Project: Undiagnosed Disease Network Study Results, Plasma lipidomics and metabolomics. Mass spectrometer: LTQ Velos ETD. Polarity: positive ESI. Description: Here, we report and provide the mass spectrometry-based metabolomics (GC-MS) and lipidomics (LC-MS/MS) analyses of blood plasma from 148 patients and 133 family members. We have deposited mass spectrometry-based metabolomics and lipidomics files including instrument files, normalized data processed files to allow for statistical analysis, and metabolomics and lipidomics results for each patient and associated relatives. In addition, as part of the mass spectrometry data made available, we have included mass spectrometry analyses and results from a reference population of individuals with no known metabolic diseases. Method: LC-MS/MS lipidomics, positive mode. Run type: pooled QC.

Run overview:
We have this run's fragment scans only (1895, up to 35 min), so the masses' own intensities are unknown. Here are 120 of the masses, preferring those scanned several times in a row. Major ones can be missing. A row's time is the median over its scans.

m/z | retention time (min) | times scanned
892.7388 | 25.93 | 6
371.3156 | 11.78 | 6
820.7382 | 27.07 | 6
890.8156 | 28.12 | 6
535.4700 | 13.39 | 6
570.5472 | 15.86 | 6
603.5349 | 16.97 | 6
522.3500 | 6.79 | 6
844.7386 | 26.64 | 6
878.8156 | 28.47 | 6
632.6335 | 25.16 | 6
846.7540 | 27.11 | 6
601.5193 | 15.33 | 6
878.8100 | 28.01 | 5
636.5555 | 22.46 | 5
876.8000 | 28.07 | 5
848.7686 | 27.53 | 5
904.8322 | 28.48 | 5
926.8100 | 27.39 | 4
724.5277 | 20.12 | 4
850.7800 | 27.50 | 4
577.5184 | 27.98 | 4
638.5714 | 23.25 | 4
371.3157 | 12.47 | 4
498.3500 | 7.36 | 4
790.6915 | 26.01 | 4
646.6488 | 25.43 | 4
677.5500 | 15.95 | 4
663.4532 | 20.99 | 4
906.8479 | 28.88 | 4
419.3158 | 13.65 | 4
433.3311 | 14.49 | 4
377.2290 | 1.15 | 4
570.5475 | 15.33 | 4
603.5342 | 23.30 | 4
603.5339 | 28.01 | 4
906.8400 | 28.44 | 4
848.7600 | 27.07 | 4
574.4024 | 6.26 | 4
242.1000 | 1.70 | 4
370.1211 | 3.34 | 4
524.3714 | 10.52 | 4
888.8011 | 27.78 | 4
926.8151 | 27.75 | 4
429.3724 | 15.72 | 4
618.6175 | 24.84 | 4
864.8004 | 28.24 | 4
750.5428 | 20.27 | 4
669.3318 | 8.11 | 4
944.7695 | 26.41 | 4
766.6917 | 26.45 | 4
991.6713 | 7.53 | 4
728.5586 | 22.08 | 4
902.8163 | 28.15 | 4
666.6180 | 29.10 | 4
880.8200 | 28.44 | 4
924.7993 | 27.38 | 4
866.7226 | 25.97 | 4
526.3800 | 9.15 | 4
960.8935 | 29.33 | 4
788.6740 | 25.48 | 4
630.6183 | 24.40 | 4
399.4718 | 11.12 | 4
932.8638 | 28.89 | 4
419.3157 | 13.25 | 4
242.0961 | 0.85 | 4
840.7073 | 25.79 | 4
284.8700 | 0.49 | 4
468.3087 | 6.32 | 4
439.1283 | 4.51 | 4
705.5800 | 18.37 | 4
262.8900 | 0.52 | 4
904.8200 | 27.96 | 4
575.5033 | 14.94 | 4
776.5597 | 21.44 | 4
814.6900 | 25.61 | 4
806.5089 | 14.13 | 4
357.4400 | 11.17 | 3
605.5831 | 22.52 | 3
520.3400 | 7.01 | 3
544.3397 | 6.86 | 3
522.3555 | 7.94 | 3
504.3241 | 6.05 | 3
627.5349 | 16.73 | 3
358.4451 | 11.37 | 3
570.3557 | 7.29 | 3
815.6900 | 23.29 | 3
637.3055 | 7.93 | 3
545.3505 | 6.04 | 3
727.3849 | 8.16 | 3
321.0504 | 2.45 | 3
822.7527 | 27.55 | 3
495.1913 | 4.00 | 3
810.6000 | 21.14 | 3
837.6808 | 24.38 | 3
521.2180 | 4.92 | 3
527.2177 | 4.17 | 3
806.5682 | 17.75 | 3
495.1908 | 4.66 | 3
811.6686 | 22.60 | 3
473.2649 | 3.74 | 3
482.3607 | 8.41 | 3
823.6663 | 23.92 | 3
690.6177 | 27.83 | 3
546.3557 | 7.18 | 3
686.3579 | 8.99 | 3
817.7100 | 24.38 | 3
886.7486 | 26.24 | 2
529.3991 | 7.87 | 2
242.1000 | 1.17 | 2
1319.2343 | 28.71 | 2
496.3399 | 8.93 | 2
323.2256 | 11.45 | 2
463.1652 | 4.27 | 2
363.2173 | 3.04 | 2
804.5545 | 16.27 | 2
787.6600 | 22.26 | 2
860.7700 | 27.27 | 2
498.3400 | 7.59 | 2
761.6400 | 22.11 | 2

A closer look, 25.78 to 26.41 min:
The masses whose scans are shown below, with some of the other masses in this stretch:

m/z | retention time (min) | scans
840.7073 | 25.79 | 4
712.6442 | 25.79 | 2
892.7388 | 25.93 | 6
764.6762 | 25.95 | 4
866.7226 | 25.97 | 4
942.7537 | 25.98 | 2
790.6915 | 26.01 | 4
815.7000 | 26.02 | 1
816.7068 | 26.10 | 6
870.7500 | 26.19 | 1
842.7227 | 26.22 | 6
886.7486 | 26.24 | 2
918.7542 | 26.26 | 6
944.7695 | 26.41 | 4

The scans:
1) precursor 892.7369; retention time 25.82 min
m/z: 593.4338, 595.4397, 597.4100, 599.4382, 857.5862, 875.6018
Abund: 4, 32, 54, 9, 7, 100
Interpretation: Tentative composition C57H98NO6+. Some main peaks are unassigned, so the spectrum may be mixed.

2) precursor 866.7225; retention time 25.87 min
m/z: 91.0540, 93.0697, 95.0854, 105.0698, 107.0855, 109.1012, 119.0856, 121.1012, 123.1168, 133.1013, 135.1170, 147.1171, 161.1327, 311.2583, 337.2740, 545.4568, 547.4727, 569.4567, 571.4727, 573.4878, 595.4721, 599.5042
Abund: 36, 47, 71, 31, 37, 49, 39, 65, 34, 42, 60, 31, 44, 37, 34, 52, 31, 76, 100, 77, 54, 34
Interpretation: Lipid: TG 52:7 (C55H92O6, [M+NH4]+).
Peaks: m/z 599.5042 C39H67O4+ | m/z 595.4721 C39H63O4+ | m/z 573.4878 C37H65O4+ | m/z 571.4727 C37H63O4+ | m/z 569.4567 C37H61O4+ | m/z 547.4727 C35H63O4+ | m/z 545.4568 C35H61O4+ | m/z 337.2740 C21H37O3+ | m/z 311.2583 C19H35O3+ | m/z 161.1327 C12H17+ | m/z 147.1171 C11H15+ | m/z 135.1170 C10H15+ | m/z 133.1013 C10H13+ | m/z 123.1168 C9H15+ | m/z 121.1012 C9H13+ | m/z 119.0856 C9H11+ | m/z 109.1012 C8H13+ | m/z 107.0855 C8H11+ | m/z 105.0698 C8H9+ | m/z 95.0854 C7H11+ | m/z 93.0697 C7H9+ | m/z 91.0540 C7H7+

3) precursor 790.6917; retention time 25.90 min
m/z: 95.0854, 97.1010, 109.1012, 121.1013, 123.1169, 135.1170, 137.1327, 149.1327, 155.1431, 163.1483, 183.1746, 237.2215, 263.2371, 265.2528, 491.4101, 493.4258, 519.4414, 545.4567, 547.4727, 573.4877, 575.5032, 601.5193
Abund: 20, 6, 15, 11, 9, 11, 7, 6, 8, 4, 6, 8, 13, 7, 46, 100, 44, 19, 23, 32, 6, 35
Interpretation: triacylglycerol; TG 46:3; C49H88O6; [M+NH4]+.
Peaks: m/z 601.5193 C39H69O4+ | m/z 575.5032 C37H67O4+ | m/z 573.4877 C37H65O4+ | m/z 547.4727 C35H63O4+ | m/z 545.4567 C35H61O4+ | m/z 519.4414 C33H59O4+ | m/z 493.4258 C31H57O4+ | m/z 491.4101 C31H55O4+ | m/z 265.2528 C18H33O+ | m/z 263.2371 C18H31O+ | m/z 237.2215 C16H29O+ | m/z 183.1746 C12H23O+ | m/z 163.1483 C12H19+ | m/z 155.1431 C10H19O+ | m/z 149.1327 C11H17+ | m/z 137.1327 C10H17+ | m/z 135.1170 C10H15+ | m/z 123.1169 C9H15+ | m/z 121.1013 C9H13+ | m/z 109.1012 C8H13+ | m/z 97.1010 C7H13+ | m/z 95.0854 C7H11+

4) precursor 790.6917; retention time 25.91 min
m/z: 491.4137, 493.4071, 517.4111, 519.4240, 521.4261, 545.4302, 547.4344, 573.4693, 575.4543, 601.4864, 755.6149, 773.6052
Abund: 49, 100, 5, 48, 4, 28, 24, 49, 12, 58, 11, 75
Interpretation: Tentative composition C49H92NO6+. Some main peaks are unassigned, so the spectrum may be mixed.

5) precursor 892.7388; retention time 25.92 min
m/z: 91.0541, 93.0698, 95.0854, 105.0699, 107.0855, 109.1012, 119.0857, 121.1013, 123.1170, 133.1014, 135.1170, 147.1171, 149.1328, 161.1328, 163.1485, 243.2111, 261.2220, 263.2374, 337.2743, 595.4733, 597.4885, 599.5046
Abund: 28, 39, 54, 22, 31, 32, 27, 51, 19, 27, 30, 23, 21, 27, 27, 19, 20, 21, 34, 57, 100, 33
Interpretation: [M+NH4]+ of TG 54:8, C57H94O6 (rule-based lipid annotation).
Peaks: m/z 599.5046 C39H67O4+ | m/z 597.4885 C39H65O4+ | m/z 595.4733 C39H63O4+ | m/z 337.2743 C21H37O3+ | m/z 263.2374 C18H31O+ | m/z 261.2220 C18H29O+ | m/z 243.2111 C18H27+ | m/z 163.1485 C12H19+ | m/z 161.1328 C12H17+ | m/z 149.1328 C11H17+ | m/z 147.1171 C11H15+ | m/z 135.1170 C10H15+ | m/z 133.1014 C10H13+ | m/z 123.1170 C9H15+ | m/z 121.1013 C9H13+ | m/z 119.0857 C9H11+ | m/z 109.1012 C8H13+ | m/z 107.0855 C8H11+ | m/z 105.0699 C8H9+ | m/z 95.0854 C7H11+ | m/z 93.0698 C7H9+ | m/z 91.0541 C7H7+

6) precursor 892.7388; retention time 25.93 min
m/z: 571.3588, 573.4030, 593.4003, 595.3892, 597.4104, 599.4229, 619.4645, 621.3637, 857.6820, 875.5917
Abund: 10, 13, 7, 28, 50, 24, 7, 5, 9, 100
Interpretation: Ion formula C57H98NO6+; adduct and structure open. This scan alone may not settle the call.

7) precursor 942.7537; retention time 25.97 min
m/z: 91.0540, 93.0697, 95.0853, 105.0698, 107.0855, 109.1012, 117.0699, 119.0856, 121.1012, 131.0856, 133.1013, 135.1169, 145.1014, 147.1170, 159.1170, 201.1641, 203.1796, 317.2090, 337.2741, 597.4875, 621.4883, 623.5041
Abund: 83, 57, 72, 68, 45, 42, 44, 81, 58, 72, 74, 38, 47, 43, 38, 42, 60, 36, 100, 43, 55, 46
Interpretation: Level 3: TG 58:11 | C61H96O6 | [M+NH4]+.
Peaks: m/z 623.5041 C41H67O4+ | m/z 621.4883 C41H65O4+ | m/z 597.4875 C39H65O4+ | m/z 337.2741 C21H37O3+ | m/z 203.1796 C15H23+ | m/z 201.1641 C15H21+ | m/z 159.1170 C12H15+ | m/z 147.1170 C11H15+ | m/z 145.1014 C11H13+ | m/z 135.1169 C10H15+ | m/z 133.1013 C10H13+ | m/z 131.0856 C10H11+ | m/z 121.1012 C9H13+ | m/z 119.0856 C9H11+ | m/z 117.0699 C9H9+ | m/z 109.1012 C8H13+ | m/z 107.0855 C8H11+ | m/z 105.0698 C8H9+ | m/z 95.0853 C7H11+ | m/z 93.0697 C7H9+ | m/z 91.0540 C7H7+

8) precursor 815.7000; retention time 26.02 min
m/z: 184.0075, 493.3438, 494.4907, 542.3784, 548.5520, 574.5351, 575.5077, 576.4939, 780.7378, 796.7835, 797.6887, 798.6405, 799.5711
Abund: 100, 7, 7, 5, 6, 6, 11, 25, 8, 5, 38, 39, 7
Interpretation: Tentative composition C47H96N2O6P+.

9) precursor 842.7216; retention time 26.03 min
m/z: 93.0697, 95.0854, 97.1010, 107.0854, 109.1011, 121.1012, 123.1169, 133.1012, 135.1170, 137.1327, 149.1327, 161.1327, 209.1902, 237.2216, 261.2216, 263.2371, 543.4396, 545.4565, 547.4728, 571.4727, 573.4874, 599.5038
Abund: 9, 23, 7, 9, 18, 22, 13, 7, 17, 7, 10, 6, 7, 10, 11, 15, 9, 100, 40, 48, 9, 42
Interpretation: Level 3: TG 50:5 | C53H92O6 | [M+NH4]+.
Peaks: m/z 599.5038 C39H67O4+ | m/z 573.4874 C37H65O4+ | m/z 571.4727 C37H63O4+ | m/z 547.4728 C35H63O4+ | m/z 545.4565 C35H61O4+ | m/z 543.4396 C35H59O4+ | m/z 263.2371 C18H31O+ | m/z 261.2216 C18H29O+ | m/z 237.2216 C16H29O+ | m/z 209.1902 C14H25O+ | m/z 161.1327 C12H17+ | m/z 149.1327 C11H17+ | m/z 137.1327 C10H17+ | m/z 135.1170 C10H15+ | m/z 133.1012 C10H13+ | m/z 123.1169 C9H15+ | m/z 121.1012 C9H13+ | m/z 109.1011 C8H13+ | m/z 107.0854 C8H11+ | m/z 97.1010 C7H13+ | m/z 95.0854 C7H11+ | m/z 93.0697 C7H9+

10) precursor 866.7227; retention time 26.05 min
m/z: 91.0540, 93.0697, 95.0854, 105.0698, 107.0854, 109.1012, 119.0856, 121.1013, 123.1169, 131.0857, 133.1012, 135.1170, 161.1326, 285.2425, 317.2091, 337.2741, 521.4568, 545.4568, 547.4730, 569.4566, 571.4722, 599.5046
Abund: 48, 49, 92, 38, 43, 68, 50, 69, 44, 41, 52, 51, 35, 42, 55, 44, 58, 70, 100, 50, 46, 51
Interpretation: triacylglycerol; TG 52:7; C55H92O6; [M+NH4]+.
Peaks: m/z 599.5046 C39H67O4+ | m/z 571.4722 C37H63O4+ | m/z 569.4566 C37H61O4+ | m/z 547.4730 C35H63O4+ | m/z 545.4568 C35H61O4+ | m/z 521.4568 C33H61O4+ | m/z 337.2741 C21H37O3+ | m/z 285.2425 C17H33O3+ | m/z 161.1326 C12H17+ | m/z 135.1170 C10H15+ | m/z 133.1012 C10H13+ | m/z 131.0857 C10H11+ | m/z 123.1169 C9H15+ | m/z 121.1013 C9H13+ | m/z 119.0856 C9H11+ | m/z 109.1012 C8H13+ | m/z 107.0854 C8H11+ | m/z 105.0698 C8H9+ | m/z 95.0854 C7H11+ | m/z 93.0697 C7H9+ | m/z 91.0540 C7H7+

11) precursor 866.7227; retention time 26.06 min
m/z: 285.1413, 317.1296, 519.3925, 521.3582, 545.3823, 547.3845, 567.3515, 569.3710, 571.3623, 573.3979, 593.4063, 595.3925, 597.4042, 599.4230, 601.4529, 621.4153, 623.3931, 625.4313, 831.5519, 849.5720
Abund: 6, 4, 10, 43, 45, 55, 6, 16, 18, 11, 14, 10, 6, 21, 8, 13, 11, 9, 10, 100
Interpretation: Tentative composition C55H96NO6+. Some main peaks are unassigned, so the spectrum may be mixed.

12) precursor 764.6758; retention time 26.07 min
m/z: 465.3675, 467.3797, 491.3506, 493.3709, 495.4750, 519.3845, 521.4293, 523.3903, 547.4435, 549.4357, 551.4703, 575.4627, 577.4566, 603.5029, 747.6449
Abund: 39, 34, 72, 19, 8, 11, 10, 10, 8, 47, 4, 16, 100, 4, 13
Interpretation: Ion formula C47H90NO6+; adduct and structure open. This scan alone may not settle the call. Some main peaks are unassigned, so the spectrum may be mixed.

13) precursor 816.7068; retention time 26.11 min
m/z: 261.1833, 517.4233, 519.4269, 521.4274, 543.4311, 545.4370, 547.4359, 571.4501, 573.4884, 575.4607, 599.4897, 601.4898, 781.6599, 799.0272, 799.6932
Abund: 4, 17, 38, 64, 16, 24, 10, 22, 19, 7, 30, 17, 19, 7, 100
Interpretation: Ion formula C51H94NO6+; adduct and structure open. Some main peaks are unassigned, so the spectrum may be mixed.

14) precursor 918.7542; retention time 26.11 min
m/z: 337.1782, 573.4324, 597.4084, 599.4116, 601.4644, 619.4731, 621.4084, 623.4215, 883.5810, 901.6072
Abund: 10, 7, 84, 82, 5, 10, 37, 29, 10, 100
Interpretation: Tentative composition C59H100NO6+. Some main peaks are unassigned, so the spectrum may be mixed.

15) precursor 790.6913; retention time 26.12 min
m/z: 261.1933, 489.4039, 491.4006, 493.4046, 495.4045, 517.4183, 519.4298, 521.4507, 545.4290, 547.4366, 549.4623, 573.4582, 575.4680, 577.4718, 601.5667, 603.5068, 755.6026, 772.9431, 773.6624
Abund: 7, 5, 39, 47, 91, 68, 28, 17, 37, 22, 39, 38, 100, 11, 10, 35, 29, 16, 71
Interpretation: Tentative composition C49H92NO6+.

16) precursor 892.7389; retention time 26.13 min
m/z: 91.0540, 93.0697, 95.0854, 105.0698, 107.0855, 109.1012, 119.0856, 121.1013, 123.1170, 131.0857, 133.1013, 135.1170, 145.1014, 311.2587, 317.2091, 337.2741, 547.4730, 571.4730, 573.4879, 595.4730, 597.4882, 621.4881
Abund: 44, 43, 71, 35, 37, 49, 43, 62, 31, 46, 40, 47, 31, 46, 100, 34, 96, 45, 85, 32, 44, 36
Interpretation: Lipid: TG 54:8 (C57H94O6, [M+NH4]+).
Peaks: m/z 621.4881 C41H65O4+ | m/z 597.4882 C39H65O4+ | m/z 595.4730 C39H63O4+ | m/z 573.4879 C37H65O4+ | m/z 571.4730 C37H63O4+ | m/z 547.4730 C35H63O4+ | m/z 337.2741 C21H37O3+ | m/z 311.2587 C19H35O3+ | m/z 145.1014 C11H13+ | m/z 135.1170 C10H15+ | m/z 133.1013 C10H13+ | m/z 131.0857 C10H11+ | m/z 123.1170 C9H15+ | m/z 121.1013 C9H13+ | m/z 119.0856 C9H11+ | m/z 109.1012 C8H13+ | m/z 107.0855 C8H11+ | m/z 105.0698 C8H9+ | m/z 95.0854 C7H11+ | m/z 93.0697 C7H9+ | m/z 91.0540 C7H7+

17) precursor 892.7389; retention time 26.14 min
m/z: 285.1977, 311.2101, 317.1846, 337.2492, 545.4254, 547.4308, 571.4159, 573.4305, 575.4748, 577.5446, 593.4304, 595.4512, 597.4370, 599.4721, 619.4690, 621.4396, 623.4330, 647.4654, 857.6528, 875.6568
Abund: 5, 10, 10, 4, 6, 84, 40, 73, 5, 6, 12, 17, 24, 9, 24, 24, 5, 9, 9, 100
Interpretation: Tentative composition C57H98NO6+. Some main peaks are unassigned, so the spectrum may be mixed.

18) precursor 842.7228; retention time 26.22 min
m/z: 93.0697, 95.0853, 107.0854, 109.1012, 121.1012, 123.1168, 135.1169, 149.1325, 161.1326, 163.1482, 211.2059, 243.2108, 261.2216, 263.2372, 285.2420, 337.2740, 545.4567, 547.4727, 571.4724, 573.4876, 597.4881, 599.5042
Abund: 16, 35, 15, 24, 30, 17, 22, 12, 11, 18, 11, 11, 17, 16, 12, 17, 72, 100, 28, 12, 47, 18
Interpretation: Level 3: TG 50:5 | C53H92O6 | [M+NH4]+.
Peaks: m/z 599.5042 C39H67O4+ | m/z 597.4881 C39H65O4+ | m/z 573.4876 C37H65O4+ | m/z 571.4724 C37H63O4+ | m/z 547.4727 C35H63O4+ | m/z 545.4567 C35H61O4+ | m/z 337.2740 C21H37O3+ | m/z 285.2420 C17H33O3+ | m/z 263.2372 C18H31O+ | m/z 261.2216 C18H29O+ | m/z 243.2108 C18H27+ | m/z 211.2059 C14H27O+ | m/z 163.1482 C12H19+ | m/z 161.1326 C12H17+ | m/z 149.1325 C11H17+ | m/z 135.1169 C10H15+ | m/z 123.1168 C9H15+ | m/z 121.1012 C9H13+ | m/z 109.1012 C8H13+ | m/z 107.0854 C8H11+ | m/z 95.0853 C7H11+ | m/z 93.0697 C7H9+

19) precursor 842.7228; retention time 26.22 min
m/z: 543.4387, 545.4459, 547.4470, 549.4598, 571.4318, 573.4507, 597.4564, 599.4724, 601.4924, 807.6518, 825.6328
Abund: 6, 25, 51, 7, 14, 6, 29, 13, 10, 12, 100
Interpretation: Ion formula C53H96NO6+; adduct and structure open. This scan alone may not settle the call. Some main peaks are unassigned, so the spectrum may be mixed.

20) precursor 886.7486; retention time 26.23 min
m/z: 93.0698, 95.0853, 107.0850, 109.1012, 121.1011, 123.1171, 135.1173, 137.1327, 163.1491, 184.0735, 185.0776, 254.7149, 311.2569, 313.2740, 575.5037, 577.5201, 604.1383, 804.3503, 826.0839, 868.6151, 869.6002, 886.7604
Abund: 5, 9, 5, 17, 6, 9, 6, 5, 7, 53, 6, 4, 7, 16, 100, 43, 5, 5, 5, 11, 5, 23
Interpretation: By mass alone: 137.1327 C10H17+, 135.1173 C10H15+, 123.1171 C9H15+, 121.1011 C9H13+, 109.1012 C8H13+, 95.0853 C7H11+. No formula scored well. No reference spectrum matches.

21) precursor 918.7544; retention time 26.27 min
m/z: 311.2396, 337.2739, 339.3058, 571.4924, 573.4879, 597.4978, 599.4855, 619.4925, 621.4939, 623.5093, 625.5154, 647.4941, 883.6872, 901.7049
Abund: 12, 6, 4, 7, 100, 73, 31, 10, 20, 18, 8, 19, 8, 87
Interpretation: Ion formula C59H100NO6+; adduct and structure open. Class: Glycerolipids.
Peaks: m/z 647.4941 C42H65NO4+• | m/z 623.5093 C37H69NO6+• | m/z 621.4939 C37H67NO6+• | m/z 619.4925 C38H67O6+ | m/z 573.4879 C37H65O4+ | m/z 571.4924 C34H67O6+ | m/z 339.3058 C25H39+ | m/z 337.2739 C21H37O3+

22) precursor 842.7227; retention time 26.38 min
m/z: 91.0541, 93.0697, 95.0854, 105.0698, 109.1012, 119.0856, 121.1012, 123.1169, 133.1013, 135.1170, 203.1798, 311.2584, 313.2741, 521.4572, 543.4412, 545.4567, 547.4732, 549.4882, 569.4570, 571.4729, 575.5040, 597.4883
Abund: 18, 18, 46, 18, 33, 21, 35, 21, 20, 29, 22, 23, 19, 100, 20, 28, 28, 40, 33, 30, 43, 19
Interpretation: triacylglycerol; TG 50:5; C53H92O6; [M+NH4]+. Sum composition; the individual chains are not resolved.
Peaks: m/z 597.4883 C39H65O4+ | m/z 575.5040 C37H67O4+ | m/z 571.4729 C37H63O4+ | m/z 569.4570 C37H61O4+ | m/z 549.4882 C35H65O4+ | m/z 547.4732 C35H63O4+ | m/z 545.4567 C35H61O4+ | m/z 543.4412 C35H59O4+ | m/z 521.4572 C33H61O4+ | m/z 313.2741 C19H37O3+ | m/z 311.2584 C19H35O3+ | m/z 203.1798 C15H23+ | m/z 135.1170 C10H15+ | m/z 133.1013 C10H13+ | m/z 123.1169 C9H15+ | m/z 121.1012 C9H13+ | m/z 119.0856 C9H11+ | m/z 109.1012 C8H13+ | m/z 105.0698 C8H9+ | m/z 95.0854 C7H11+ | m/z 93.0697 C7H9+ | m/z 91.0541 C7H7+

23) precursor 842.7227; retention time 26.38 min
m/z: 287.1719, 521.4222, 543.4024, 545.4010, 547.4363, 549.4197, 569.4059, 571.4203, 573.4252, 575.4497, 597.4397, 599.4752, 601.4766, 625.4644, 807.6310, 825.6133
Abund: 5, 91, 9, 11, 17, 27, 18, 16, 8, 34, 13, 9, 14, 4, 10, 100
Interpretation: Ion formula C53H96NO6+; adduct and structure open. This scan alone may not settle the call.

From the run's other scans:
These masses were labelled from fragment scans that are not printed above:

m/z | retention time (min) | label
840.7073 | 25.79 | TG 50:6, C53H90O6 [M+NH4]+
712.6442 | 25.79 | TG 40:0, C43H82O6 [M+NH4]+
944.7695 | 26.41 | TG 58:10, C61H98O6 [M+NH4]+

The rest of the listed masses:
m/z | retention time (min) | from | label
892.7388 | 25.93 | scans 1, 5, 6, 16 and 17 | TG 54:8, C57H94O6 [M+NH4]+
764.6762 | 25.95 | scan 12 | probably C47H90NO6+ (the spectrum may be mixed)
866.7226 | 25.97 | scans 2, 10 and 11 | TG 52:7, C55H92O6 [M+NH4]+
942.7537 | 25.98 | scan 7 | TG 58:11, C61H96O6 [M+NH4]+
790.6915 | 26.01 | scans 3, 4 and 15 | TG 46:3, C49H88O6 [M+NH4]+
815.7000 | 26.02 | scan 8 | tentatively C47H96N2O6P+
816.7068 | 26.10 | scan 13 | probably C51H94NO6+ (the spectrum may be mixed)
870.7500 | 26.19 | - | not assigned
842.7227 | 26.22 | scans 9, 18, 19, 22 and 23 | TG 50:5, C53H92O6 [M+NH4]+
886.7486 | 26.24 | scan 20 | not assigned
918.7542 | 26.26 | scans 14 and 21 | tentatively C59H100NO6+ (the spectrum may be mixed)